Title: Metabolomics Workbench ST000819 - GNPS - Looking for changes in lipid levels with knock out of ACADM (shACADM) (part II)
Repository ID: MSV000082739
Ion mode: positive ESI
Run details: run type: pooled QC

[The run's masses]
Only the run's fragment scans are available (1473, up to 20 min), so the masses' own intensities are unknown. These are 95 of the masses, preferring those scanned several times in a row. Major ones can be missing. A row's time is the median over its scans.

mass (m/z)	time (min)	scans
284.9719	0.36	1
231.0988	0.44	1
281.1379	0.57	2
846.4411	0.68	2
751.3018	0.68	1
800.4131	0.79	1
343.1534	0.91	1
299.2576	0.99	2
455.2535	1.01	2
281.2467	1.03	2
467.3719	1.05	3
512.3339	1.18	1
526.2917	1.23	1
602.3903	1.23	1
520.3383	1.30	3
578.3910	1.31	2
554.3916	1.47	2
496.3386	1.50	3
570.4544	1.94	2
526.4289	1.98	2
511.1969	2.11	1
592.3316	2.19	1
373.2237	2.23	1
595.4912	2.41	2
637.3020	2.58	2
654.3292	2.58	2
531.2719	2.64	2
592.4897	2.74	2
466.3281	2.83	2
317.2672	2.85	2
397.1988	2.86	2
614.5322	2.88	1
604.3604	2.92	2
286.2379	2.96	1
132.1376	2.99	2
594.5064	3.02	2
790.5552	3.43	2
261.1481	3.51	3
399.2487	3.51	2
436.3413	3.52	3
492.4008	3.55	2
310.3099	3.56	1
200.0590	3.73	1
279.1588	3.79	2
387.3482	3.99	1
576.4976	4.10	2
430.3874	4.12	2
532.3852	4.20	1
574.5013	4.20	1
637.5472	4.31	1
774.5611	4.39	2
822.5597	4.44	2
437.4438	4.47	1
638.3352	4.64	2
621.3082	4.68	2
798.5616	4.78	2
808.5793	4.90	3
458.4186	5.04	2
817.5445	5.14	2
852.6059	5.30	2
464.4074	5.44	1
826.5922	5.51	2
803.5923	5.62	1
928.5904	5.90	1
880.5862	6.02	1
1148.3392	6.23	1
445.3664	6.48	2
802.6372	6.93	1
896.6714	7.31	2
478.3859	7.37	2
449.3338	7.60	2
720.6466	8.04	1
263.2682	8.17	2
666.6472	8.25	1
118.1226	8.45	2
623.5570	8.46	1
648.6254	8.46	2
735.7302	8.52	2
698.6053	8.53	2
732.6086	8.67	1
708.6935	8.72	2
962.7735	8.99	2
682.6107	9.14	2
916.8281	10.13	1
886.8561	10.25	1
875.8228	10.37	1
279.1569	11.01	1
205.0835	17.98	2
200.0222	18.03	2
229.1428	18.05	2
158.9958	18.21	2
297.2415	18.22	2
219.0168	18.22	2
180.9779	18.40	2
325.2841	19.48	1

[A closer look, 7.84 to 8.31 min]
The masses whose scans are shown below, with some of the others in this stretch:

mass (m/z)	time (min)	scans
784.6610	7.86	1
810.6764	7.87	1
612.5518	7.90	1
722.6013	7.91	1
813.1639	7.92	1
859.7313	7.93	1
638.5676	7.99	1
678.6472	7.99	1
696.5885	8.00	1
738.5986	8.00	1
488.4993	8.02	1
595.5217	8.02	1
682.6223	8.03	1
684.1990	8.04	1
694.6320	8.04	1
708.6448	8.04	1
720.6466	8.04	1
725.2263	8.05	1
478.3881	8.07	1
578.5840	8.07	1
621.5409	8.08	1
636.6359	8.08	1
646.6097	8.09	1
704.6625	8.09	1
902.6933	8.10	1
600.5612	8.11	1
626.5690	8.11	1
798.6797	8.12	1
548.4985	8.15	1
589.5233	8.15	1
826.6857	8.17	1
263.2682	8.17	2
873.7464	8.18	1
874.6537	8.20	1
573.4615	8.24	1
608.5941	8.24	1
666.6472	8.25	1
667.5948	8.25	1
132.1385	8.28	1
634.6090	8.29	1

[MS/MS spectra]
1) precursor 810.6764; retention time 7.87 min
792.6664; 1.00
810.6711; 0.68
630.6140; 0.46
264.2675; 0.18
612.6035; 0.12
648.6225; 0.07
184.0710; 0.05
Level 3: C48H91NO8 | [M+H]+ | HexCer 18:1;O2/24:1 or isomer. Double-bond positions are not determined.
Peaks:
- 264.2675 = C18H34N+
- 630.6140 = C42H80NO2+
- 792.6664 = C48H90NO7+ (loss of H2O)

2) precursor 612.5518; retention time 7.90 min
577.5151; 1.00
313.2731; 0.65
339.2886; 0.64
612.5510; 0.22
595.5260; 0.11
Lipid: DG 16:0_18:1 (C37H70O5, [M+NH4]+). Chain lengths come from the fragments; sn-positions and double-bond positions are open.
Peaks:
- 313.2731 = C19H37O3+
- 339.2886 = C21H39O3+
- 577.5151 = C37H69O4+ (loss of H2O + NH3)
- 595.5260 = C37H71O5+ (loss of NH3)
- 612.5510 = C37H74NO5+ precursor

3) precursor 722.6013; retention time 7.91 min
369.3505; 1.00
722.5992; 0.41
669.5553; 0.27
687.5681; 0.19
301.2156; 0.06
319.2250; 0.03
[M+NH4]+ of CE 20:4;O2, C47H76O4. Estimated probability 0.91.
Peaks:
- 301.2156 = C20H29O2+
- 369.3505 = C27H45+
- 687.5681 = C47H75O3+ (loss of H2O + NH3)

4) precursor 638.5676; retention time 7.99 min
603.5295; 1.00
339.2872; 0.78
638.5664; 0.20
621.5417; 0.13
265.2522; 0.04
[M+NH4]+ of DG 18:1_18:1, C39H72O5 (rule-based lipid annotation). Double-bond positions are not determined.
Peaks:
- 339.2872 = C21H39O3+
- 621.5417 = C39H73O5+ (loss of NH3)
- 638.5664 = C39H76NO5+ precursor

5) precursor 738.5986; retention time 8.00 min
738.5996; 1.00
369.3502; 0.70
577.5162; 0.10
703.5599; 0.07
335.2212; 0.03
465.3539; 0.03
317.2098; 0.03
Tentatively CCCCCC(O)C=CC1C(O)CC(=O)C1CC=CCCCC(=O)OC1CCC2(C)C(=CCC3C2CCC2(C)C(C(C)CCCC(C)C)CCC32)C1 or a related isomer (C47H76O5, [M+NH4]+). Estimated probability 0.51. Class: Steroids and steroid derivatives.
Possible structures for C47H76O5 [M+NH4]+ (probability):
- CCCCCC(O)C=CC1C(O)CC(=O)C1CC=CCCCC(=O)OC1CCC2(C)C(=CCC3C2CCC2(C)C(C(C)CCCC(C)C)CCC32)C1 (0.30)
- none of these (0.70)
Peaks:
- 335.2212 = C20H31O4+
- 369.3502 = C27H45+
- 577.5162 = C37H69O4+
- 738.5996 = C47H80NO5+ precursor

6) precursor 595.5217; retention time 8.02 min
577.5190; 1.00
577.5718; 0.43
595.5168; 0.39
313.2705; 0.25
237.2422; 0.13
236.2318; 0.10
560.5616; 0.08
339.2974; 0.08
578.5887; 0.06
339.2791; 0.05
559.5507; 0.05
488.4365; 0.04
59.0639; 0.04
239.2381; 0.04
Likely formula C37H70O5 ([M+H]+, ion C37H71O5+). Estimated probability 0.96. Class: Glycerolipids.
Peaks:
- 577.5190 = C37H69O4+ (loss of H2O)

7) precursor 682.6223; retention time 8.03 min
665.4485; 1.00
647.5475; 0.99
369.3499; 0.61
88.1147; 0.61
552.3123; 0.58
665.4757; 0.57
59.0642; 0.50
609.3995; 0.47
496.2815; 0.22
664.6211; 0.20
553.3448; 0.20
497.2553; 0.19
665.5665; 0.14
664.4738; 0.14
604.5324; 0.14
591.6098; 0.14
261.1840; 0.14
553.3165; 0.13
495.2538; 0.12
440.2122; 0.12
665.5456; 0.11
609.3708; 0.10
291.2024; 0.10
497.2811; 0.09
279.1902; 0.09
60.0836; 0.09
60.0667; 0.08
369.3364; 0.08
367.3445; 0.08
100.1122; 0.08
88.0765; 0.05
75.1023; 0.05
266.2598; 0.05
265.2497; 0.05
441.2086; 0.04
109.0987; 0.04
Small ions: 100.1122 C6H14N+, 88.0765 C4H10NO+. Formula: undetermined. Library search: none.

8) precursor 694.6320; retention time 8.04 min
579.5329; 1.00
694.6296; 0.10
Ion formula probably C43H84NO5+. Estimated probability 0.70.
Peaks:
- 579.5329 = C37H71O4+
- 694.6296 = C43H84NO5+ precursor

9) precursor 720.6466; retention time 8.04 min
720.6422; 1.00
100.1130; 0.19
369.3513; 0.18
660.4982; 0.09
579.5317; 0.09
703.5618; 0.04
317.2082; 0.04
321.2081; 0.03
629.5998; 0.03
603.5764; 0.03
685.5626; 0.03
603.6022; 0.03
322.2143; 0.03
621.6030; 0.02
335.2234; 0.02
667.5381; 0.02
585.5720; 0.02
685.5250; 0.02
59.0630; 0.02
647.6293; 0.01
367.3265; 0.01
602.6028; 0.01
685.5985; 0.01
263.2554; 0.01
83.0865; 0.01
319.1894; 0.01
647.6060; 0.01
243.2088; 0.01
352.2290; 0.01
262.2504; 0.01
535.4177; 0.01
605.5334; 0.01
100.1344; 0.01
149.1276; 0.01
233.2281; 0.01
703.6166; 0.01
Small ions: 100.1130 C6H14N+, 83.0865 C6H11+. Formula: undetermined. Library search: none.

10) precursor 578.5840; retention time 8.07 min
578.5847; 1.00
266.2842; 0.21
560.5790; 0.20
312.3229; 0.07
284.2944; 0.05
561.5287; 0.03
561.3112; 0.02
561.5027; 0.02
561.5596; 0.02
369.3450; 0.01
Ion formula C38H76NO2+; adduct and structure open. Estimated probability 1.00.
Peaks:
- 266.2842 = C18H36N+
- 284.2944 = C18H38NO+
- 560.5790 = C38H74NO+ (loss of H2O)
- 561.5596 = C38H73O2+ (loss of NH3)
- 578.5847 = C38H76NO2+ precursor

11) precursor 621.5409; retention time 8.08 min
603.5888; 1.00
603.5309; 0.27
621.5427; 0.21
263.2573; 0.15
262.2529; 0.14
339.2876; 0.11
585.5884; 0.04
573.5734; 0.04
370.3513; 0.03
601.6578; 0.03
Ion formula probably C39H73O5+. Some main peaks are unassigned, so the spectrum may be mixed.

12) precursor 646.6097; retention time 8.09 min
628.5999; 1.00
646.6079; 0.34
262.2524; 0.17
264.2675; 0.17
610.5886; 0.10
Likely formula C42H79NO3 ([M+H]+, ion C42H80NO3+). Estimated probability 0.99.
Peaks:
- 262.2524 = C18H32N+
- 264.2675 = C18H34N+
- 610.5886 = C42H76NO+ (loss of 2 H2O)
- 628.5999 = C42H78NO2+ (loss of H2O)
- 646.6079 = C42H80NO3+ precursor

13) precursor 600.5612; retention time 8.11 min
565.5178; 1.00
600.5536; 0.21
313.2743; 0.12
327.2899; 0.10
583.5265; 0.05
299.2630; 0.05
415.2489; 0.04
Ion formula probably C38H75NNaO2+. This ion alone may not settle the call.

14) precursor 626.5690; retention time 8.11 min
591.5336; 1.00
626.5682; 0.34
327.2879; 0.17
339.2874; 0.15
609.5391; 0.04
Likely formula C38H72O5 ([M+NH4]+, ion C38H76NO5+). Estimated probability 1.00. Class: Glycerolipids.
Peaks:
- 327.2879 = C20H39O3+
- 339.2874 = C21H39O3+
- 591.5336 = C38H71O4+ (loss of H2O + NH3)
- 626.5682 = C38H76NO5+ precursor

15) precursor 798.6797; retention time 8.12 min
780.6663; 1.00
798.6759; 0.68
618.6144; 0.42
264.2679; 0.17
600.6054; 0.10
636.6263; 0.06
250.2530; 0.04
Likely formula C47H91NO8 ([M+H]+, ion C47H92NO8+). Estimated probability 1.00. Class: Sphingolipids.
Peaks:
- 264.2679 = C18H34N+
- 600.6054 = C41H78NO+
- 618.6144 = C41H80NO2+
- 636.6263 = C41H82NO3+
- 780.6663 = C47H90NO7+ (loss of H2O)
- 798.6759 = C47H92NO8+ precursor

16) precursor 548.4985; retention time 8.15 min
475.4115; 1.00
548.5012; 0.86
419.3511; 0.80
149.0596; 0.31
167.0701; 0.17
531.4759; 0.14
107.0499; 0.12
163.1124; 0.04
[M+NH4]+ of C35H62O3; probably Irganox 1076, CCCCCCCCCCCCCCCCCCOC(=O)CCc1cc(C(C)(C)C)c(O)c(C(C)(C)C)c1 or a near isomer. Estimated probability 0.87. Class: Fatty Acyls.
Possible structures for C35H62O3 [M+NH4]+ (probability):
- Irganox 1076, CCCCCCCCCCCCCCCCCCOC(=O)CCc1cc(C(C)(C)C)c(O)c(C(C)(C)C)c1 (0.39)
- octadecyl 3-(2,3-ditert-butyl-4-hydroxyphenyl)propanoate, CCCCCCCCCCCCCCCCCCOC(=O)CCc1ccc(O)c(C(C)(C)C)c1C(C)(C)C (0.03)
- none of these (0.58)
Peaks:
- 107.0499 = C7H7O+
- 149.0596 = C9H9O2+
- 163.1124 = C11H15O+
- 167.0701 = C9H11O3+
- 419.3511 = C27H47O3+
- 475.4115 = C31H55O3+ (loss of C4H11N)
- 531.4759 = C35H63O3+ (loss of NH3)
- 548.5012 = C35H66NO3+ precursor

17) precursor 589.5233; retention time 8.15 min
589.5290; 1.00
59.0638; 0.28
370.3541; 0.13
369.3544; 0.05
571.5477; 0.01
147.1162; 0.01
Ion formula probably C37H69N2O3+. This ion alone may not settle the call.

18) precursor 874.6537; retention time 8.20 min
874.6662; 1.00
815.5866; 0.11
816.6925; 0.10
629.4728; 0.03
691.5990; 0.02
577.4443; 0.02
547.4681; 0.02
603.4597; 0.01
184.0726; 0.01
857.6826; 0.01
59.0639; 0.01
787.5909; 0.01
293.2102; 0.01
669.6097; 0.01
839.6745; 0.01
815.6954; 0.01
Ion formula probably C50H94NNaO7P+.

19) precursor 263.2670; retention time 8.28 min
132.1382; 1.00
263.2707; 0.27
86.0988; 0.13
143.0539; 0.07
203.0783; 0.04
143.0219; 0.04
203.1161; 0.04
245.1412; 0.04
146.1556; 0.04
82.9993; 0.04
Ion formula probably C14H35N2O2+. This ion alone may not settle the call. Estimated probability 0.56.
Peaks:
- 132.1382 = C7H18NO+
- 263.2707 = C14H35N2O2+ precursor

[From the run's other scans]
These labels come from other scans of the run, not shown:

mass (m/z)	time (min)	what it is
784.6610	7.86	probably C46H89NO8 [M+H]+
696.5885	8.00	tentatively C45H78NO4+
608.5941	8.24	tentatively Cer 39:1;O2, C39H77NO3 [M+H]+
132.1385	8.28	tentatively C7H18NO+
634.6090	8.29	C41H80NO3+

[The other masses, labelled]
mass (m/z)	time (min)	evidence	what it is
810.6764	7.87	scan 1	tentatively HexCer 18:1;O2/24:1 or an isomer, C48H91NO8 [M+H]+
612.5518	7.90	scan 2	DG 16:0_18:1, C37H70O5 [M+NH4]+
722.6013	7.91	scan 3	CE 20:4;O2, C47H76O4 [M+NH4]+
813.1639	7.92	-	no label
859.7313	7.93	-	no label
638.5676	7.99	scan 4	DG 18:1_18:1, C39H72O5 [M+NH4]+
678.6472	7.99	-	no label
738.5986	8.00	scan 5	tentatively CCCCCC(O)C=CC1C(O)CC(=O)C1CC=CCCCC(=O)OC1CCC2(C)C(=CCC3C2CCC2(C)C(C(C)CCCC(C)C)CCC32)C1 or an isomer, C47H76O5 [M+NH4]+
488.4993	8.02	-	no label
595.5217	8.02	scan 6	probably C37H70O5 [M+H]+
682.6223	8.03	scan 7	no label
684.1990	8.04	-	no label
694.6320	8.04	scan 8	tentatively C43H84NO5+
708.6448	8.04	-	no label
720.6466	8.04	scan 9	no label
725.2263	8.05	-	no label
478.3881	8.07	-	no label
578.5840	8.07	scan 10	C38H76NO2+
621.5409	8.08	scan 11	tentatively C39H73O5+ (the spectrum may be mixed)
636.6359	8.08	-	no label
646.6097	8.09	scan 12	probably C42H79NO3 [M+H]+
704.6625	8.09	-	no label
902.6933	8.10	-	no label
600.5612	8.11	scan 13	tentatively C38H75NNaO2+
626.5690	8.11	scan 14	probably C38H72O5 [M+NH4]+
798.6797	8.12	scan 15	probably C47H91NO8 [M+H]+
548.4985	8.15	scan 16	likely Irganox 1076 or an isomer, C35H62O3 [M+NH4]+, usually a lab contaminant
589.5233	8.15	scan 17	tentatively C37H69N2O3+
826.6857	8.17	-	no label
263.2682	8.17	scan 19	tentatively C14H35N2O2+
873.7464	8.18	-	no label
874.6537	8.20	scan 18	tentatively C50H94NNaO7P+
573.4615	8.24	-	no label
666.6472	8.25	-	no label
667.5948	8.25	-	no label